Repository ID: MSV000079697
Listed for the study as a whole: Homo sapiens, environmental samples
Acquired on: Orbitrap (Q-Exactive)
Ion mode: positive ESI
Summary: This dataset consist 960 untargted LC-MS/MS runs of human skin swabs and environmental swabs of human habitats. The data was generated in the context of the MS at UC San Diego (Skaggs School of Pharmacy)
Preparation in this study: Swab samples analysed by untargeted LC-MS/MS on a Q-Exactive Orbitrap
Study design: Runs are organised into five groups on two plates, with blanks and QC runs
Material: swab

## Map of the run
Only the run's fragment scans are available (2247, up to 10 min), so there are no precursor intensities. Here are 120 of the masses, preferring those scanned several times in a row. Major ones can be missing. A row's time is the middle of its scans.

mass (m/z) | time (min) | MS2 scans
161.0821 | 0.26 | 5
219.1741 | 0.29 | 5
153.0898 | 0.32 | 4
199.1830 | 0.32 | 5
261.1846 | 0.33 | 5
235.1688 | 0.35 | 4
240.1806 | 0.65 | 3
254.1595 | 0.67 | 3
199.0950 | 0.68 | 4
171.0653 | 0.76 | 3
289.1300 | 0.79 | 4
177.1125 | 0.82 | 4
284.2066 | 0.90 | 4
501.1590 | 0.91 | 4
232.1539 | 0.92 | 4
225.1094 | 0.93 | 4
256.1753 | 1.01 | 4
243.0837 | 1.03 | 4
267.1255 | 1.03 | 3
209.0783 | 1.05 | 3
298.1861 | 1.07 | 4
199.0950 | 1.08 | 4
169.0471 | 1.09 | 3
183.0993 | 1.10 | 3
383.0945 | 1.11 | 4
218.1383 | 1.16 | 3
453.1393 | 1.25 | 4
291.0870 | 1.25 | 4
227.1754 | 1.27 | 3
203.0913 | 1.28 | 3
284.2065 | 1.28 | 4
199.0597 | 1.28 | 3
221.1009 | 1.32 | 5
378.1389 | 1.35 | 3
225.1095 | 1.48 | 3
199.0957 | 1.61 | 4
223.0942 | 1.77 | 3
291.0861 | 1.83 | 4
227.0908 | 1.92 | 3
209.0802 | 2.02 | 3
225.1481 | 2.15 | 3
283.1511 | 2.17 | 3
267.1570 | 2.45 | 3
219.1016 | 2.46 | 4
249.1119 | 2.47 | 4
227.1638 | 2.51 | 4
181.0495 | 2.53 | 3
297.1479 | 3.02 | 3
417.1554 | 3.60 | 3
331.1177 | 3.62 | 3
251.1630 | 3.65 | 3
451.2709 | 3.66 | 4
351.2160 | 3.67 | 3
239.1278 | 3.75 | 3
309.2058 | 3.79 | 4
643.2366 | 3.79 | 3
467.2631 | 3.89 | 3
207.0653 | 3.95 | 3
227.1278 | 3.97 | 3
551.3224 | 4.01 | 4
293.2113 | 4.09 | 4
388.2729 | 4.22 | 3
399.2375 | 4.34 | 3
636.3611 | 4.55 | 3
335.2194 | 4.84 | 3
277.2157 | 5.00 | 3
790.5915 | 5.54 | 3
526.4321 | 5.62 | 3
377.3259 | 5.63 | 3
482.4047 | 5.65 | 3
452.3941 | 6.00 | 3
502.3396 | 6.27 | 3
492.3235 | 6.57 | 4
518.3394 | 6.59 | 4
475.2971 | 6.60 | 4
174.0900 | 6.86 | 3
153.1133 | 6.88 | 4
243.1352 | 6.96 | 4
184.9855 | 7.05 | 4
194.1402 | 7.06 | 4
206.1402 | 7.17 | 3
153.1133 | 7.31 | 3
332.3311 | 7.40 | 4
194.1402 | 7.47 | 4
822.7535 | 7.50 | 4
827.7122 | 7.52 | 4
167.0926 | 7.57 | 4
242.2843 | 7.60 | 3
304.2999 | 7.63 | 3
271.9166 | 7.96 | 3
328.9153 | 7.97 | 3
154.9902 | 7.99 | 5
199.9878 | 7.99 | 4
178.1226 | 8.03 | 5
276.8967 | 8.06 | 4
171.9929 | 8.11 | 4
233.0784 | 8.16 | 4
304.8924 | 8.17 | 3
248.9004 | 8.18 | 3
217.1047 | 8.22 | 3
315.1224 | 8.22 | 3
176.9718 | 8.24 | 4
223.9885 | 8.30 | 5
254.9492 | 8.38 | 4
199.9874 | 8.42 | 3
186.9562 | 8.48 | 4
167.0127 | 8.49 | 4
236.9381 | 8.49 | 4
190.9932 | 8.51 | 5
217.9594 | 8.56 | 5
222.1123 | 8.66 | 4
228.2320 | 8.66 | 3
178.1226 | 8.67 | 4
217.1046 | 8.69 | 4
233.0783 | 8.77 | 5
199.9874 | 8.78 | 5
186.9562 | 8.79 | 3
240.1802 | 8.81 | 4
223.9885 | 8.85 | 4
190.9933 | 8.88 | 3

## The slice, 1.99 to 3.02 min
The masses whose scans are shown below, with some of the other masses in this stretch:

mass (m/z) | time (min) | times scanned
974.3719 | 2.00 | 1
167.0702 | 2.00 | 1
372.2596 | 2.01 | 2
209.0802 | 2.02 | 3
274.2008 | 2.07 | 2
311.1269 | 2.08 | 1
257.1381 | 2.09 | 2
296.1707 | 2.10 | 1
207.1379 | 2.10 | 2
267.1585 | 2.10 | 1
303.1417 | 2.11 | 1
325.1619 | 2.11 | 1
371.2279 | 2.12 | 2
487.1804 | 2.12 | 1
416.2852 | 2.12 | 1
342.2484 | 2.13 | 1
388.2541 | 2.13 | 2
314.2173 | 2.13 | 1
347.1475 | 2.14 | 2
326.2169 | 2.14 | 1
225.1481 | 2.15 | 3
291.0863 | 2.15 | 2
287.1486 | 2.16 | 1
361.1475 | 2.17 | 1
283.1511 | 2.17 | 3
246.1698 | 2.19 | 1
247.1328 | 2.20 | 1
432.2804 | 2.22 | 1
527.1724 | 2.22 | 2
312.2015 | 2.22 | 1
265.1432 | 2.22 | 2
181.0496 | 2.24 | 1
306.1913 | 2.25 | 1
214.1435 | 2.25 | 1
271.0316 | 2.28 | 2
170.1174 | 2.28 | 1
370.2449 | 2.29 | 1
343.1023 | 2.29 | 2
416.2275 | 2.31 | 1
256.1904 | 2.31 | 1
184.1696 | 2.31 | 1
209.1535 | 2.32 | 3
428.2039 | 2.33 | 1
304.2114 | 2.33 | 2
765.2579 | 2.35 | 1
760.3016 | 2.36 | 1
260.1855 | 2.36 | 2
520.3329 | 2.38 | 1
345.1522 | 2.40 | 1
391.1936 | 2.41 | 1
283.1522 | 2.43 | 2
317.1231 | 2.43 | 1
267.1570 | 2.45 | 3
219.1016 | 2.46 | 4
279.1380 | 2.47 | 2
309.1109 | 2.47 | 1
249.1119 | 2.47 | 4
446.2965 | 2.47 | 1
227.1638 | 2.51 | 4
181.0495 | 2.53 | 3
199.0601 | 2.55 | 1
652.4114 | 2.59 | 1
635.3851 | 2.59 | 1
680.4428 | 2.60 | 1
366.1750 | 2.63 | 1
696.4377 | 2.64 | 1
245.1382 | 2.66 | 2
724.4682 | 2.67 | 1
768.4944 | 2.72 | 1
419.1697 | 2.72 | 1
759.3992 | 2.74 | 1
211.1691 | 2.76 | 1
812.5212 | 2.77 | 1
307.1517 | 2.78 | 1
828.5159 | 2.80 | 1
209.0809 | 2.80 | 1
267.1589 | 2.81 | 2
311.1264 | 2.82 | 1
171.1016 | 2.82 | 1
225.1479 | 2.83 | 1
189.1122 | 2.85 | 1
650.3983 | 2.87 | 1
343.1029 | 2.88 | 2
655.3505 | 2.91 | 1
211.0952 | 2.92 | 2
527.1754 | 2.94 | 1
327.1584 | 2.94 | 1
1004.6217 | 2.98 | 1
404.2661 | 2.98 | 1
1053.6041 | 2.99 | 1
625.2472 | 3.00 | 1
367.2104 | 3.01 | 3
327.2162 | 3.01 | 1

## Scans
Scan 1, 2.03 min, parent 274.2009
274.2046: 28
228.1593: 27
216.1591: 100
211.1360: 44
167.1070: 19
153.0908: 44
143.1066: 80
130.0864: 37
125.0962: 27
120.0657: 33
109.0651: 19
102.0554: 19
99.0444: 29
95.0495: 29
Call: Likely formula C14H27NO4 ([M+H]+, ion C14H28NO4+).
Annotated peaks: 95.0495 C6H7O+ | 99.0444 C5H7O2+ | 102.0554 C4H8NO2+ | 109.0651 C7H9O+ | 120.0657 C4H10NO3+ | 130.0864 C6H12NO2+ | 143.1066 C8H15O2+ | 216.1591 C11H22NO3+ (loss of C3H6O) | 228.1593 C12H22NO3+ (loss of C2H6O) | 274.2046 precursor

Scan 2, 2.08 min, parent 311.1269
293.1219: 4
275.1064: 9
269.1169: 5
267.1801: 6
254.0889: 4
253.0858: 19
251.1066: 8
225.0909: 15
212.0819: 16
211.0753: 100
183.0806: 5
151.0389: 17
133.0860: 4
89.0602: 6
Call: Best ion formula, uncertain: C19H19O4+. The call may need more than this one scan.
Annotated peaks: 151.0389 C8H7O3+ | 183.0806 C13H11O+ | 211.0753 C14H11O2+ | 225.0909 C15H13O2+ (loss of C4H6O2) | 251.1066 C17H15O2+ (loss of C2H4O2) | 253.0858 C16H13O3+ (loss of C3H6O) | 269.1169 C17H17O3+ (loss of C2H2O) | 275.1064 C19H15O2+ (loss of 2 H2O)

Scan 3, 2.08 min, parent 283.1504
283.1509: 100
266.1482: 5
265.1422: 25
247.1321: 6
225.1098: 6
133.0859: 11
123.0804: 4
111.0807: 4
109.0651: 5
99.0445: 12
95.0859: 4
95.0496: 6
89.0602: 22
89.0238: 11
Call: Best ion formula, uncertain: C13H24NaO5+. This scan alone may not settle the call.
Annotated peaks: 89.0238 C3H5O3+ | 89.0602 C4H9O2+ | 95.0496 C6H7O+ | 95.0859 C7H11+ | 99.0445 C5H7O2+ | 109.0651 C7H9O+ | 111.0807 C7H11O+ | 123.0804 C8H11O+ | 225.1098 C10H18NaO4+ (loss of C3H6O) | 265.1422 C13H22NaO4+ (loss of H2O) | 283.1509 precursor

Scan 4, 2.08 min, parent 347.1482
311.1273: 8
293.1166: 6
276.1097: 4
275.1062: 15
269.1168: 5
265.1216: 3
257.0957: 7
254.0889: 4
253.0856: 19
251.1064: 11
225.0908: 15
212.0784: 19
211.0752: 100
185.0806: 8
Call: Tentatively Oc1ccc2cc1-c1cc(ccc1O)CC(O)C(O)CC(O)C(O)C2 or a related isomer (C19H22O6, [M+H]+).
Ranked candidates for C19H22O6 [M+H]+: Oc1ccc2cc1-c1cc(ccc1O)CC(O)C(O)CC(O)C(O)C2, p=0.35 | Oc1ccc2cc1-c1cc(ccc1O)CC(O)C(O)C(O)CC(O)C2, p=0.11 | something else, p=0.54
Annotated peaks: 185.0806 C9H13O4+ | 211.0752 C14H11O2+ | 225.0908 C15H13O2+ | 251.1064 C17H15O2+ | 253.0856 C16H13O3+ | 257.0957 C19H13O+ | 269.1168 C17H17O3+ (loss of C2H6O3) | 275.1062 C19H15O2+ | 293.1166 C19H17O3+ (loss of 3 H2O) | 311.1273 C19H19O4+ (loss of 2 H2O)

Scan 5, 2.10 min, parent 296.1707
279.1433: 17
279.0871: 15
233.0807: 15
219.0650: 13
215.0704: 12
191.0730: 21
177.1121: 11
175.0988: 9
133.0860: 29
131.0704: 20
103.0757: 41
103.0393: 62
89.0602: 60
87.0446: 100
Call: Likely formula C12H22O7 ([M+NH4]+, ion C12H26NO7+).
Ranked candidates for C12H22O7 [M+NH4]+: 1,4,7,10,13,16-hexaoxacyclooctadecan-2-one, O=C1COCCOCCOCCOCCOCCO1, p=0.49 | something else, p=0.51
Annotated peaks: 87.0446 C4H7O2+ | 89.0602 C4H9O2+ | 103.0393 C4H7O3+ | 103.0757 C5H11O2+ | 131.0704 C6H11O3+ | 177.1121 C8H17O4+ | 279.1433 C12H23O7+ (loss of NH3)

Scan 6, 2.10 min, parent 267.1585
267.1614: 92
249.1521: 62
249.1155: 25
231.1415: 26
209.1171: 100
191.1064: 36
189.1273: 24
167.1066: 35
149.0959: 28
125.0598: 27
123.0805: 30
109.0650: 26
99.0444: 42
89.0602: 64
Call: By mass alone: 109.0650 C7H9O+, 99.0444 C5H7O2+, 89.0602 C4H9O2+. Commonly read as 89.0602 (polyethylene glycol unit), though other structures fit. Formula: undetermined. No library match.

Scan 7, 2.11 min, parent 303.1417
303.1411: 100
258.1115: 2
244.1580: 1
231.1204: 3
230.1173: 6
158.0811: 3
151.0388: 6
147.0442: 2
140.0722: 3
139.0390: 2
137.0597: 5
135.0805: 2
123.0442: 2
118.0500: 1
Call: By mass alone: 123.0442 C7H7O2+, 118.0500 C4H8NO3+. Formula: undetermined. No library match.

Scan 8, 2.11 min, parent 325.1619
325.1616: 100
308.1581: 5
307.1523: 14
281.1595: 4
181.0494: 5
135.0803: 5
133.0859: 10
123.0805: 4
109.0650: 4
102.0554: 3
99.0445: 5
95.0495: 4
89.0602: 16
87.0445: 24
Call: Best ion formula, uncertain: C15H26NaO6+.
Annotated peaks: 87.0445 C4H7O2+ | 89.0602 C4H9O2+ | 95.0495 C6H7O+ | 99.0445 C5H7O2+ | 109.0650 C7H9O+ | 123.0805 C8H11O+ | 135.0803 C9H11O+ | 307.1523 C15H24NaO5+ (loss of H2O) | 325.1616 precursor

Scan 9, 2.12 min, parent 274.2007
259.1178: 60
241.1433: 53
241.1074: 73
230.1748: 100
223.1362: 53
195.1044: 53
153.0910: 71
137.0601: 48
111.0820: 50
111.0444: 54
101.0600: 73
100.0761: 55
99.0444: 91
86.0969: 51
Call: Best ion formula, uncertain: C14H28NO4+.
Annotated peaks: 86.0969 C5H12N+ | 99.0444 C5H7O2+ | 100.0761 C5H10NO+ | 101.0600 C5H9O2+ | 111.0444 C6H7O2+ | 137.0601 C8H9O2+ | 230.1748 C12H24NO3+ (loss of C2H4O)

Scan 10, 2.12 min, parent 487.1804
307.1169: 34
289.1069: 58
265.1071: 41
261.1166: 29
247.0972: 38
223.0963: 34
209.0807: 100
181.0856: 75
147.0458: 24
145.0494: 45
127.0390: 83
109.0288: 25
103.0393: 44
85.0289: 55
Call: Mass differences fit C6H12O6 to 307.1169. By mass alone: 109.0288 C6H5O2+, 103.0393 C4H7O3+, 85.0289 C4H5O2+. Formula: undetermined. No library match.

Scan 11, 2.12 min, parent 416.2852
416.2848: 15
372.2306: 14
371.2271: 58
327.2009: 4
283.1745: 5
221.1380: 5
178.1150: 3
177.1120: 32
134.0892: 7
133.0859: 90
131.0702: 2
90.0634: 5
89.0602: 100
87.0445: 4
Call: Likely formula C18H38O9 ([M+NH4]+, ion C18H42NO9+).
Ranked candidates for C18H38O9 [M+NH4]+: 3,6,9,12,15,18,21,24-octaoxahexacosan-1-ol, CCOCCOCCOCCOCCOCCOCCOCCOCCO, p=0.41 | something else, p=0.59
Annotated peaks: 87.0445 C4H7O2+ | 89.0602 C4H9O2+ | 177.1120 C8H17O4+ | 221.1380 C10H21O5+ | 283.1745 C12H27O7+ | 327.2009 C14H31O8+ (loss of C4H11NO) | 371.2271 C16H35O9+ (loss of C2H7N) | 416.2848 precursor

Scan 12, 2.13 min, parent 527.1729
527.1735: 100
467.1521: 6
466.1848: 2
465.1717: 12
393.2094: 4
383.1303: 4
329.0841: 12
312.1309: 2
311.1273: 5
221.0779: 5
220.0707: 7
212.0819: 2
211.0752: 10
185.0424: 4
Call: Likely formula C22H32O13 ([M+Na]+, ion C22H32NaO13+). This scan alone may not settle the call.
Ranked candidates for C22H32O13 [M+Na]+: COc1cc(CC(O)CO)ccc1OC1OC(COC(=O)CC(C)(O)CC(=O)O)C(O)C(O)C1O (in silico), p=0.12 | something else, p=0.88
Annotated peaks: 185.0424 C6H10NaO5+ | 211.0752 C14H11O2+ | 212.0819 C12H13NaO2+• | 220.0707 C10H13NaO4+• | 221.0779 C10H14NaO4+ | 329.0841 C12H18NaO9+ | 383.1303 C16H24NaO9+ | 465.1717 C21H30NaO10+ (loss of CH2O3) | 467.1521 C20H28NaO11+ (loss of C2H4O2) | 527.1735 precursor

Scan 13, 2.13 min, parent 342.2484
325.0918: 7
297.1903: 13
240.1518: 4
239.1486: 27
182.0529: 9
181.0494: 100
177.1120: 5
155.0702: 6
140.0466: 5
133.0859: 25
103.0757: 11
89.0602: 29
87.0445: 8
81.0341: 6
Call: Likely formula C15H32O7 ([M+NH4]+, ion C15H36NO7+).
Annotated peaks: 81.0341 C5H5O+ | 87.0445 C4H7O2+ | 89.0602 C4H9O2+ | 103.0757 C5H11O2+ | 155.0702 C8H11O3+ | 177.1120 C8H17O4+ | 239.1486 C10H23O6+ | 297.1903 C13H29O7+ (loss of C2H7N)

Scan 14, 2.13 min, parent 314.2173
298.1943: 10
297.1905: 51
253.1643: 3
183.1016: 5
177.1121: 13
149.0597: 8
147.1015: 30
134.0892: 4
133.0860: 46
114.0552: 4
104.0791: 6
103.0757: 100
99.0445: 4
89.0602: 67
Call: Likely hexaethylene glycol monomethyl ether, COCCOCCOCCOCCOCCOCCO (C13H28O7, [M+NH4]+). Likely class: Organooxygen compounds.
Ranked candidates for C13H28O7 [M+NH4]+: hexaethylene glycol monomethyl ether, COCCOCCOCCOCCOCCOCCO, p=0.79 | something else, p=0.21
Annotated peaks: 89.0602 C4H9O2+ | 103.0757 C5H11O2+ from *CCOCCOC | 147.1015 C7H15O3+ from *CCOCCOCCOC | 149.0597 C9H9O2+ | 183.1016 C10H15O3+ | 297.1905 C13H29O7+ (loss of NH3)

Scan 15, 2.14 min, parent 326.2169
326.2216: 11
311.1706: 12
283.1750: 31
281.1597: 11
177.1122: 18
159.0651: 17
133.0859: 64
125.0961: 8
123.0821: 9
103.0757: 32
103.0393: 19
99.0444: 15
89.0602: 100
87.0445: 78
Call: Best ion formula, uncertain: C14H32NO7+.
Annotated peaks: 87.0445 C4H7O2+ | 89.0602 C4H9O2+ | 99.0444 C5H7O2+ | 103.0393 C4H7O3+ | 103.0757 C5H11O2+ | 159.0651 C7H11O4+ | 177.1122 C8H17O4+ | 281.1597 C12H25O7+ (loss of C2H7N) | 283.1750 C12H27O7+ (loss of C2H5N) | 326.2216 precursor

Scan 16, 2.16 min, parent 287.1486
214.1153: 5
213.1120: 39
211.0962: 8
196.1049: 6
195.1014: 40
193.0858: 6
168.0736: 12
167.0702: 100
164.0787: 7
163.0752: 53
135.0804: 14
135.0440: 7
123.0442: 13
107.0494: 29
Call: Likely formula C14H22O6 ([M+H]+, ion C14H23O6+).
Ranked candidates for C14H22O6 [M+H]+: COc1cc(CCCO)cc(OC)c1OC(CO)CO, p=0.14 | something else, p=0.86
Annotated peaks: 107.0494 C7H7O+ | 123.0442 C7H7O2+ | 135.0440 C8H7O2+ | 135.0804 C9H11O+ | 167.0702 C9H11O3+ | 193.0858 C11H13O3+ | 195.1014 C11H15O3+ (loss of C3H8O3) | 211.0962 C11H15O4+ (loss of C3H8O2) | 213.1120 C11H17O4+ (loss of C3H6O2)

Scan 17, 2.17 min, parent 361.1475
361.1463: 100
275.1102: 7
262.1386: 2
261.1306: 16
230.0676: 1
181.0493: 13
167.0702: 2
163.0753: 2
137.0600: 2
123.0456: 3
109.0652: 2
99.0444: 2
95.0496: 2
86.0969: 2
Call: By mass alone: 109.0652 C7H9O+, 99.0444 C5H7O2+, 95.0496 C6H7O+, 86.0969 C5H12N+. Formula: undetermined. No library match.

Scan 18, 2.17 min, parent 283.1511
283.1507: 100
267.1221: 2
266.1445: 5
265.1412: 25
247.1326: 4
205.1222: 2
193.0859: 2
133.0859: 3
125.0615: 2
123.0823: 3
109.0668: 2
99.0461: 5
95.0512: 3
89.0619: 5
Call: Likely formula C13H24O5 ([M+Na]+, ion C13H24NaO5+).
Annotated peaks: 205.1222 C13H17O2+ | 265.1412 C13H22NaO4+ (loss of H2O) | 267.1221 C12H20NaO5+ (loss of CH4) | 283.1507 precursor

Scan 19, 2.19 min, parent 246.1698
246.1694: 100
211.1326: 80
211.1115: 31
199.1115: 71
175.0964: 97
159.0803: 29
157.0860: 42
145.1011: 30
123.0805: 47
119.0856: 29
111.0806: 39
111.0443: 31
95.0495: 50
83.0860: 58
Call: Best ion formula, uncertain: C12H24NO4+.
Annotated peaks: 83.0860 C6H11+ | 95.0495 C6H7O+ | 111.0443 C6H7O2+ | 111.0806 C7H11O+ | 119.0856 C9H11+ | 123.0805 C8H11O+ | 145.1011 C11H13+ | 157.0860 C8H13O3+ (loss of C4H11NO) | 175.0964 C8H15O4+ (loss of C4H9N) | 211.1326 C12H19O3+ (loss of H2O + NH3) | 246.1694 precursor

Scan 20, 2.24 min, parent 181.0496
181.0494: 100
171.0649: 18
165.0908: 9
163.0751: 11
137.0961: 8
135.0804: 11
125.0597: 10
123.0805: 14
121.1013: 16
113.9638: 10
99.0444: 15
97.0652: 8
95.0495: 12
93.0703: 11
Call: Composition C9H9O4+; not identified further.

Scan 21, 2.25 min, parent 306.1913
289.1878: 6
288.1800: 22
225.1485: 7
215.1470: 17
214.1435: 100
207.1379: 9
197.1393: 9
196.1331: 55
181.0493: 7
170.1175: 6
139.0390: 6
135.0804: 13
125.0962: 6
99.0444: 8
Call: Likely formula C14H27NO6 ([M+H]+, ion C14H28NO6+).
Ranked candidates for C14H27NO6 [M+H]+: O=C(CCCCCCCC(=O)OCC(O)CO)NCCO (in silico), p=0.19 | something else, p=0.81
Annotated peaks: 99.0444 C5H7O2+ | 135.0804 C9H11O+ | 139.0390 C7H7O3+ | 170.1175 C9H16NO2+ | 196.1331 C11H18NO2+ | 207.1379 C13H19O2+ | 214.1435 C11H20NO3+ (loss of C3H8O3) | 225.1485 C13H21O3+ | 288.1800 C14H26NO5+ (loss of H2O)

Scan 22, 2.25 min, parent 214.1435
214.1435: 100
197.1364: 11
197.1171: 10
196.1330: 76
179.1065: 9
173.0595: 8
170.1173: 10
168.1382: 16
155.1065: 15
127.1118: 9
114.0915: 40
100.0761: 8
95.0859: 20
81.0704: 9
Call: Composition C11H20NO3+; not identified further.
Annotated peaks: 81.0704 C6H9+ | 95.0859 C7H11+ | 127.1118 C8H15O+ (loss of C3H5NO2) | 155.1065 C9H15O2+ (loss of C2H5NO) | 168.1382 C10H18NO+ (loss of CH2O2) | 170.1173 C9H16NO2+ (loss of C2H4O) | 179.1065 C11H15O2+ (loss of H2O + NH3) | 196.1330 C11H18NO2+ (loss of H2O) | 197.1171 C11H17O3+ (loss of NH3) | 214.1435 precursor

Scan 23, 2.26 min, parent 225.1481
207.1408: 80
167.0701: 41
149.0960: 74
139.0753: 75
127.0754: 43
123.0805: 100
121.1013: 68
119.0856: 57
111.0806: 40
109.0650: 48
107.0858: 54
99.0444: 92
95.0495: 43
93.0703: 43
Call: Likely formula C13H20O3 ([M+H]+, ion C13H21O3+).
Annotated peaks: 93.0703 C7H9+ | 95.0495 C6H7O+ | 99.0444 C5H7O2+ | 107.0858 C8H11+ | 109.0650 C7H9O+ | 111.0806 C7H11O+ | 119.0856 C9H11+ | 121.1013 C9H13+ | 123.0805 C8H11O+ | 127.0754 C7H11O2+ (loss of C6H10O) | 139.0753 C8H11O2+ (loss of C5H10O) | 149.0960 C10H13O+ (loss of C3H8O2) | 167.0701 C9H11O3+ (loss of C4H10)

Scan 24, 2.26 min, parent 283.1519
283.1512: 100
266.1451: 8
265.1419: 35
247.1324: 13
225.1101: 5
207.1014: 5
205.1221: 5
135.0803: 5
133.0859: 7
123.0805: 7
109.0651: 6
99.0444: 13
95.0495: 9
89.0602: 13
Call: Likely formula C13H24O5 ([M+Na]+, ion C13H24NaO5+). This scan alone may not settle the call.
Annotated peaks: 89.0602 C4H9O2+ | 95.0495 C6H7O+ | 99.0444 C5H7O2+ | 109.0651 C7H9O+ | 123.0805 C8H11O+ | 135.0803 C9H11O+ | 205.1221 C13H17O2+ | 225.1101 C10H18NaO4+ (loss of C3H6O) | 265.1419 C13H22NaO4+ (loss of H2O) | 283.1512 precursor

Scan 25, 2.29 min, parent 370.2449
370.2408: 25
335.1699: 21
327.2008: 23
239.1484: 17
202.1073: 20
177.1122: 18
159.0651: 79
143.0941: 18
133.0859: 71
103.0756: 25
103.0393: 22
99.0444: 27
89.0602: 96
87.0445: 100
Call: Likely formula C16H32O8 ([M+NH4]+, ion C16H36NO8+).
Annotated peaks: 87.0445 C4H7O2+ | 89.0602 C4H9O2+ | 99.0444 C5H7O2+ | 103.0393 C4H7O3+ | 103.0756 C5H11O2+ | 159.0651 C7H11O4+ | 177.1122 C8H17O4+ | 202.1073 C9H16NO4+ | 239.1484 C10H23O6+ | 327.2008 C14H31O8+ (loss of C2H5N) | 370.2408 precursor

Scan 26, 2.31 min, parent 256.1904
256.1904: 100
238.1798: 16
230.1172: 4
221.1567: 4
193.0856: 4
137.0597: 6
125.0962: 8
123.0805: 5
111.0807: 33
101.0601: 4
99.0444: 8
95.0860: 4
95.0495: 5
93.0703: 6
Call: Composition C14H26NO3+; not identified further.
Annotated peaks: 93.0703 C7H9+ | 95.0495 C6H7O+ | 95.0860 C7H11+ | 99.0444 C5H7O2+ | 101.0601 C5H9O2+ | 111.0807 C7H11O+ | 123.0805 C8H11O+ | 137.0597 C8H9O2+ | 238.1798 C14H24NO2+ (loss of H2O) | 256.1904 precursor

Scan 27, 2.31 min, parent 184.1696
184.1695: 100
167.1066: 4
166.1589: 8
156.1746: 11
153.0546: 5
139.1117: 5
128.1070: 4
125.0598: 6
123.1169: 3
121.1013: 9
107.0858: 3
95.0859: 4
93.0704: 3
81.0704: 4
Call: Best ion formula, uncertain: C11H22NO+.
Annotated peaks: 81.0704 C6H9+ | 93.0704 C7H9+ | 95.0859 C7H11+ (loss of C4H11NO) | 107.0858 C8H11+ | 121.1013 C9H13+ | 123.1169 C9H15+ (loss of C2H7NO) | 128.1070 C7H14NO+ (loss of C4H8) | 139.1117 C9H15O+ (loss of C2H7N) | 156.1746 C10H22N+ (loss of CO) | 166.1589 C11H20N+ (loss of H2O) | 184.1695 precursor

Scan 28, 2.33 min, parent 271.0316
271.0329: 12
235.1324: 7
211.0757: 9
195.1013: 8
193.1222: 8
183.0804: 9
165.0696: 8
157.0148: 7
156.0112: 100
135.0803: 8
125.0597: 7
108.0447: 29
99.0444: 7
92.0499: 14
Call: Tentatively sulfamethizole, Cc1nnc(NS(=O)(=O)c2ccc(N)cc2)s1 (C9H10N4O2S2, [M+H]+).
Ranked candidates for C9H10N4O2S2 [M+H]+: sulfamethizole, Cc1nnc(NS(=O)(=O)c2ccc(N)cc2)s1, p=0.63 | Cc1nsc(NS(=O)(=O)c2ccc(N)cc2)n1, p=0.05 | something else, p=0.32
Annotated peaks: 92.0499 C6H6N+ | 99.0444 C5H7O2+ | 108.0447 C6H6NO+ | 125.0597 C7H9O2+ | 156.0112 C6H6NO2S+ | 271.0329 precursor

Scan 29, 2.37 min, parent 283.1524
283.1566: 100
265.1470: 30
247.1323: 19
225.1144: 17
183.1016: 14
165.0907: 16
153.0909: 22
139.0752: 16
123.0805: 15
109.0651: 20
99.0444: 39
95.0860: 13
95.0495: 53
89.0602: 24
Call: Mass differences fit 2 H2O to 247.1323. By mass alone: 109.0651 C7H9O+, 99.0444 C5H7O2+, 95.0860 C7H11+, 95.0495 C6H7O+, 89.0602 C4H9O2+. Commonly read as 89.0602 (polyethylene glycol unit), though other structures fit. Formula: undetermined. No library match.

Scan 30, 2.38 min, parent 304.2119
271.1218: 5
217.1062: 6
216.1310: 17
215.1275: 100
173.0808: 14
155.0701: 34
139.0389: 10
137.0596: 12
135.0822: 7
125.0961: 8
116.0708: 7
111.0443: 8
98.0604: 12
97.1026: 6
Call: Likely formula C15H26O5 ([M+NH4]+, ion C15H30NO5+).
Annotated peaks: 111.0443 C6H7O2+ | 137.0596 C8H9O2+ | 139.0389 C7H7O3+ | 155.0701 C8H11O3+ | 173.0808 C8H13O4+ | 215.1275 C11H19O4+ (loss of C4H11NO)

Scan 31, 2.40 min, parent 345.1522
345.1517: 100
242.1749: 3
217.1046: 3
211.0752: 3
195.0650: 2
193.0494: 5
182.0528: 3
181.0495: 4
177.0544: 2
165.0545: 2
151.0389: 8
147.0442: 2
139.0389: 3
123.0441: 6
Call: Likely calcium adduct ion: CaC14H29N2O3S+.

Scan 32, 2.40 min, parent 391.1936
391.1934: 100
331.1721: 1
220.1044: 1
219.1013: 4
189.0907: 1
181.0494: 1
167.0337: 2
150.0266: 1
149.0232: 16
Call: Likely formula C16H32O9 ([M+Na]+, ion C16H32NaO9+). This ion alone may not settle the call.
Annotated peaks: 149.0232 C8H5O3+ | 167.0337 C8H7O4+ | 189.0907 C12H13O2+ | 219.1013 C13H15O3+ | 331.1721 C14H28NaO7+ (loss of C2H4O2) | 391.1934 precursor

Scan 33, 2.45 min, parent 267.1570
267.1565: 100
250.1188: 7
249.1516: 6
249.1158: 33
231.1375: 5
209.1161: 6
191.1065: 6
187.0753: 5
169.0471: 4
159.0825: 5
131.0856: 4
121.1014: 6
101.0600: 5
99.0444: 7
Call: Best ion formula, uncertain: C13H24NaO4+. This ion alone may not settle the call.

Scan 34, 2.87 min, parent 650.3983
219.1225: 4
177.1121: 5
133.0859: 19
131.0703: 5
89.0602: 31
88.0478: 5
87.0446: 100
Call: Tentatively COC(=O)CCOCCOCCOCCOCCOCCOCCOCCOCCOCCOCCOCCOCCO or a related isomer (C28H56O15, [M+NH4]+).
Ranked candidates for C28H56O15 [M+NH4]+: COC(=O)CCOCCOCCOCCOCCOCCOCCOCCOCCOCCOCCOCCOCCO, p=0.39 | CC(=O)OCCOCCOCCOCCOCCOCCOCCOCCOCCOCCOCCOCCOCCO, p=0.06 | something else, p=0.55
Annotated peaks: 87.0446 C4H7O2+ | 89.0602 C4H9O2+ | 131.0703 C6H11O3+ | 177.1121 C8H17O4+ | 219.1225 C10H19O5+

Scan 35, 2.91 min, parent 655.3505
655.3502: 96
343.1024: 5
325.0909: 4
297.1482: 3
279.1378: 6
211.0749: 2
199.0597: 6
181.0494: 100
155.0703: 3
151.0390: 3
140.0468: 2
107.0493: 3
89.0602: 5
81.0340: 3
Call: Likely formula C28H56O15 ([M+Na]+, ion C28H56NaO15+). This ion alone may not settle the call.
Annotated peaks: 89.0602 C4H9O2+ | 181.0494 C9H9O4+ | 199.0597 C9H11O5+ | 279.1378 C19H19O2+ | 343.1024 C15H19O9+ | 655.3502 precursor

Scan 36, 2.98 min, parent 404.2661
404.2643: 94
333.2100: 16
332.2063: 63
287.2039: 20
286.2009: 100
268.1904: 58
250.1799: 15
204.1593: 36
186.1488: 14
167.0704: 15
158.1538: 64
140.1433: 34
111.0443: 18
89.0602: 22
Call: Candidate ion formulas, none certain: C20H38NO7+, score 0.73. The first would be C20H37NO7 as [M+H]+. Under C20H38NO7+: peaks explained: 332.2063 C16H30NO6+, 286.2009 C15H28NO4+, 268.1904 C15H26NO3+, 204.1593 C10H22NO3+, 186.1488 C10H20NO2+, 167.0704 C9H11O3+, 158.1538 C9H20NO+, 140.1433 C9H18N+, 111.0443 C6H7O2+, 89.0602 C4H9O2+. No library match.

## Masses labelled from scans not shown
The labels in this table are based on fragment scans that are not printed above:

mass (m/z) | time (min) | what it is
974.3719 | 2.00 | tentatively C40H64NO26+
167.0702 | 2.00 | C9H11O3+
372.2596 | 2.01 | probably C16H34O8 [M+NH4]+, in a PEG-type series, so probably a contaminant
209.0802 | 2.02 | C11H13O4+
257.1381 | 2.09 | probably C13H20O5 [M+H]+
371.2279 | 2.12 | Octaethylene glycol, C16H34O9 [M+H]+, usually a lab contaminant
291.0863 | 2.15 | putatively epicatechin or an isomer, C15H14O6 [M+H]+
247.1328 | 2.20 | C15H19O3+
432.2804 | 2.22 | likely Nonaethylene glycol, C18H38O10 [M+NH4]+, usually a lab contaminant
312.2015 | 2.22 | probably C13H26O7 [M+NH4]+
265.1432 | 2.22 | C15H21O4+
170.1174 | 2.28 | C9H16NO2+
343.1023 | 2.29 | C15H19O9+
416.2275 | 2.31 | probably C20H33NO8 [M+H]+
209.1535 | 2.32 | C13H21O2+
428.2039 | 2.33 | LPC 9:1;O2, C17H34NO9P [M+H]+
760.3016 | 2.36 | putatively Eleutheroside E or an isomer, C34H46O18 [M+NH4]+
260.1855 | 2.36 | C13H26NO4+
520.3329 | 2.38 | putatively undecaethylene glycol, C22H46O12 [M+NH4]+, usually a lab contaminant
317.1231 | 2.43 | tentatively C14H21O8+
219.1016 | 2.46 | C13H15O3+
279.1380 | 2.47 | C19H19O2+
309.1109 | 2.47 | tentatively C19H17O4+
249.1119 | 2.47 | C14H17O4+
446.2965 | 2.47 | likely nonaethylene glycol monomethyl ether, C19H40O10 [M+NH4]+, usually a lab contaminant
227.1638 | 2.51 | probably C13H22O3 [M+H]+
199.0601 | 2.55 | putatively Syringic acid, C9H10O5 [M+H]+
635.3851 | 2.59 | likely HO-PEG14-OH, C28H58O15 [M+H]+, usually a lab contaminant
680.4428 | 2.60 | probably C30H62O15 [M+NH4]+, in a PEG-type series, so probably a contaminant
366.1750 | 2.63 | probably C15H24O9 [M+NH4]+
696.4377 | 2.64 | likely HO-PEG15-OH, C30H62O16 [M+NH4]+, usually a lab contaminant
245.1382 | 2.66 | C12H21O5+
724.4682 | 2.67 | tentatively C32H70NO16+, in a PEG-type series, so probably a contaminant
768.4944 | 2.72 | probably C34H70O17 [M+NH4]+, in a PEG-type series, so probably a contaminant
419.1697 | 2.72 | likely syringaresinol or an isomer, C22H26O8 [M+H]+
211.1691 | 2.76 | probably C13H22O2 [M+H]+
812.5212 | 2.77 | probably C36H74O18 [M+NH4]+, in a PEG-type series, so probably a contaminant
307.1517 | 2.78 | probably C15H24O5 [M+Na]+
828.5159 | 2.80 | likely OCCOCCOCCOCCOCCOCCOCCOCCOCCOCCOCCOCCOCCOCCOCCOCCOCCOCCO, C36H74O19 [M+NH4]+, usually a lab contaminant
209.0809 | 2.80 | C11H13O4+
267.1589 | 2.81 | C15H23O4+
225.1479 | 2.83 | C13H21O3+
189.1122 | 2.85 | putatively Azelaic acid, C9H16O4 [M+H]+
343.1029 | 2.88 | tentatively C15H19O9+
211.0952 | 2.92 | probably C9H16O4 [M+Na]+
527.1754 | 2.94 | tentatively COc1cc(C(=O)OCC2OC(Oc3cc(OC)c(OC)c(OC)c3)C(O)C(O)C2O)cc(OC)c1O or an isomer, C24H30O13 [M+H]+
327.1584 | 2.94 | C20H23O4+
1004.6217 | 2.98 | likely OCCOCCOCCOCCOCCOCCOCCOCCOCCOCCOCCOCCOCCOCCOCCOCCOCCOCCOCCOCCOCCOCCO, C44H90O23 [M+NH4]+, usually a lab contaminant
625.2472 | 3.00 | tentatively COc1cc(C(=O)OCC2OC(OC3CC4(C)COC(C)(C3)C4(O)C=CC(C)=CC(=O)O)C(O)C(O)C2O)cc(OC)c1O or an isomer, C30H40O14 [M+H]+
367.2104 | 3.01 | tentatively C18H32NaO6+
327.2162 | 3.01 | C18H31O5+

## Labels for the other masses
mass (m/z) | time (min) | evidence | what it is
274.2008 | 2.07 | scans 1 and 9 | probably C14H27NO4 [M+H]+
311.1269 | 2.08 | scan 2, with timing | probably [M+H-2H2O]+ of the molecule that gives 347.1475 (tentatively Oc1ccc2cc1-c1cc(ccc1O)CC(O)C(O)CC(O)C(O)C2 or an isomer)
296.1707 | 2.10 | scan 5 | probably C12H22O7 [M+NH4]+
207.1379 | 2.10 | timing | probably [M+H-H2O]+ of the molecule that gives 225.1481 (C13H20O3)
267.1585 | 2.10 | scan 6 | unknown
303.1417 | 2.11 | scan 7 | unknown
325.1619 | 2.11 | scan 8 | tentatively C15H26NaO6+
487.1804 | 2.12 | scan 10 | unknown
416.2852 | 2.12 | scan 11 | probably C18H38O9 [M+NH4]+, in a PEG-type series, so probably a contaminant
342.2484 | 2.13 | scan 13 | probably C15H32O7 [M+NH4]+
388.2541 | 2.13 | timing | probably [M+NH4]+ of the molecule that gives 371.2279 (Octaethylene glycol), usually a lab contaminant
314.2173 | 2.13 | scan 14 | likely hexaethylene glycol monomethyl ether, C13H28O7 [M+NH4]+, usually a lab contaminant
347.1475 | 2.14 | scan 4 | tentatively Oc1ccc2cc1-c1cc(ccc1O)CC(O)C(O)CC(O)C(O)C2 or an isomer, C19H22O6 [M+H]+
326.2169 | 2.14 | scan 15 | tentatively C14H32NO7+
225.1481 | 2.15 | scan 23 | probably C13H20O3 [M+H]+
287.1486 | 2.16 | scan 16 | probably C14H22O6 [M+H]+
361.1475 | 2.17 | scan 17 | unknown
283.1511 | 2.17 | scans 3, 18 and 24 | probably C13H24O5 [M+Na]+
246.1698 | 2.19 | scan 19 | tentatively C12H24NO4+
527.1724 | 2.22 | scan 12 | probably C22H32O13 [M+Na]+
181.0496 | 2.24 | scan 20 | probably C9H9O4+
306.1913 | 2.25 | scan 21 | probably C14H27NO6 [M+H]+
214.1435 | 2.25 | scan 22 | C11H20NO3+
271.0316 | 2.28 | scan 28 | tentatively sulfamethizole, C9H10N4O2S2 [M+H]+, often an added standard
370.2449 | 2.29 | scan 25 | probably C16H32O8 [M+NH4]+
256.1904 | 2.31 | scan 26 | C14H26NO3+
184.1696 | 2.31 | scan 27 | tentatively C11H22NO+
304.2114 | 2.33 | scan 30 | probably C15H26O5 [M+NH4]+
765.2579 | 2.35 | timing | probably [M+Na]+ of the molecule that gives 760.3016 (putatively Eleutheroside E or an isomer)
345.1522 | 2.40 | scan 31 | probably a calcium adduct ion
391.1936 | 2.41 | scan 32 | probably C16H32O9 [M+Na]+
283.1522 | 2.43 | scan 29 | unknown
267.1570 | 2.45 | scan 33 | tentatively C13H24NaO4+
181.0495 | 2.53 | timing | probably [M+H-H2O]+ of the molecule that gives 199.0601 (putatively Syringic acid)
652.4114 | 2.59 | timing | probably [M+NH4]+ of the molecule that gives 635.3851 (likely HO-PEG14-OH), usually a lab contaminant
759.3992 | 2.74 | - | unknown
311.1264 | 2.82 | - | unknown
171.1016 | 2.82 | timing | probably [M+H-H2O]+ of the molecule that gives 189.1122 (putatively Azelaic acid)
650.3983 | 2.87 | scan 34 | tentatively COC(=O)CCOCCOCCOCCOCCOCCOCCOCCOCCOCCOCCOCCOCCO or an isomer, C28H56O15 [M+NH4]+, usually a lab contaminant
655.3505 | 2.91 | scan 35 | probably C28H56O15 [M+Na]+
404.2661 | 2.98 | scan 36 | unknown
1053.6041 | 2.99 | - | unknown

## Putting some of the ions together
- At 2.12 min, 2 masses probably come from one molecule, Octaethylene glycol (C16H34O9), usually a lab contaminant: 371.2279 [M+H]+ and 388.2541 [M+NH4]+.
- At 2.14 min, 2 masses probably come from one molecule, tentatively Oc1ccc2cc1-c1cc(ccc1O)CC(O)C(O)CC(O)C(O)C2 or an isomer (C19H22O6): 347.1475 [M+H]+ and 311.1269 [M+H-2H2O]+.
- At 2.15 min, 2 masses probably come from one molecule, C13H20O3: 225.1481 [M+H]+ and 207.1379 [M+H-H2O]+.
- At 2.36 min, 2 masses probably come from one molecule, putatively Eleutheroside E or an isomer (C34H46O18): 760.3016 [M+NH4]+ and 765.2579 [M+Na]+.
- At 2.55 min, 2 masses probably come from one molecule, putatively Syringic acid (C9H10O5): 199.0601 [M+H]+ and 181.0495 [M+H-H2O]+.
- At 2.59 min, 2 masses probably come from one molecule, likely HO-PEG14-OH (C28H58O15), usually a lab contaminant: 635.3851 [M+H]+ and 652.4114 [M+NH4]+.
- At 2.85 min, 2 masses probably come from one molecule, putatively Azelaic acid (C9H16O4): 189.1122 [M+H]+ and 171.1016 [M+H-H2O]+.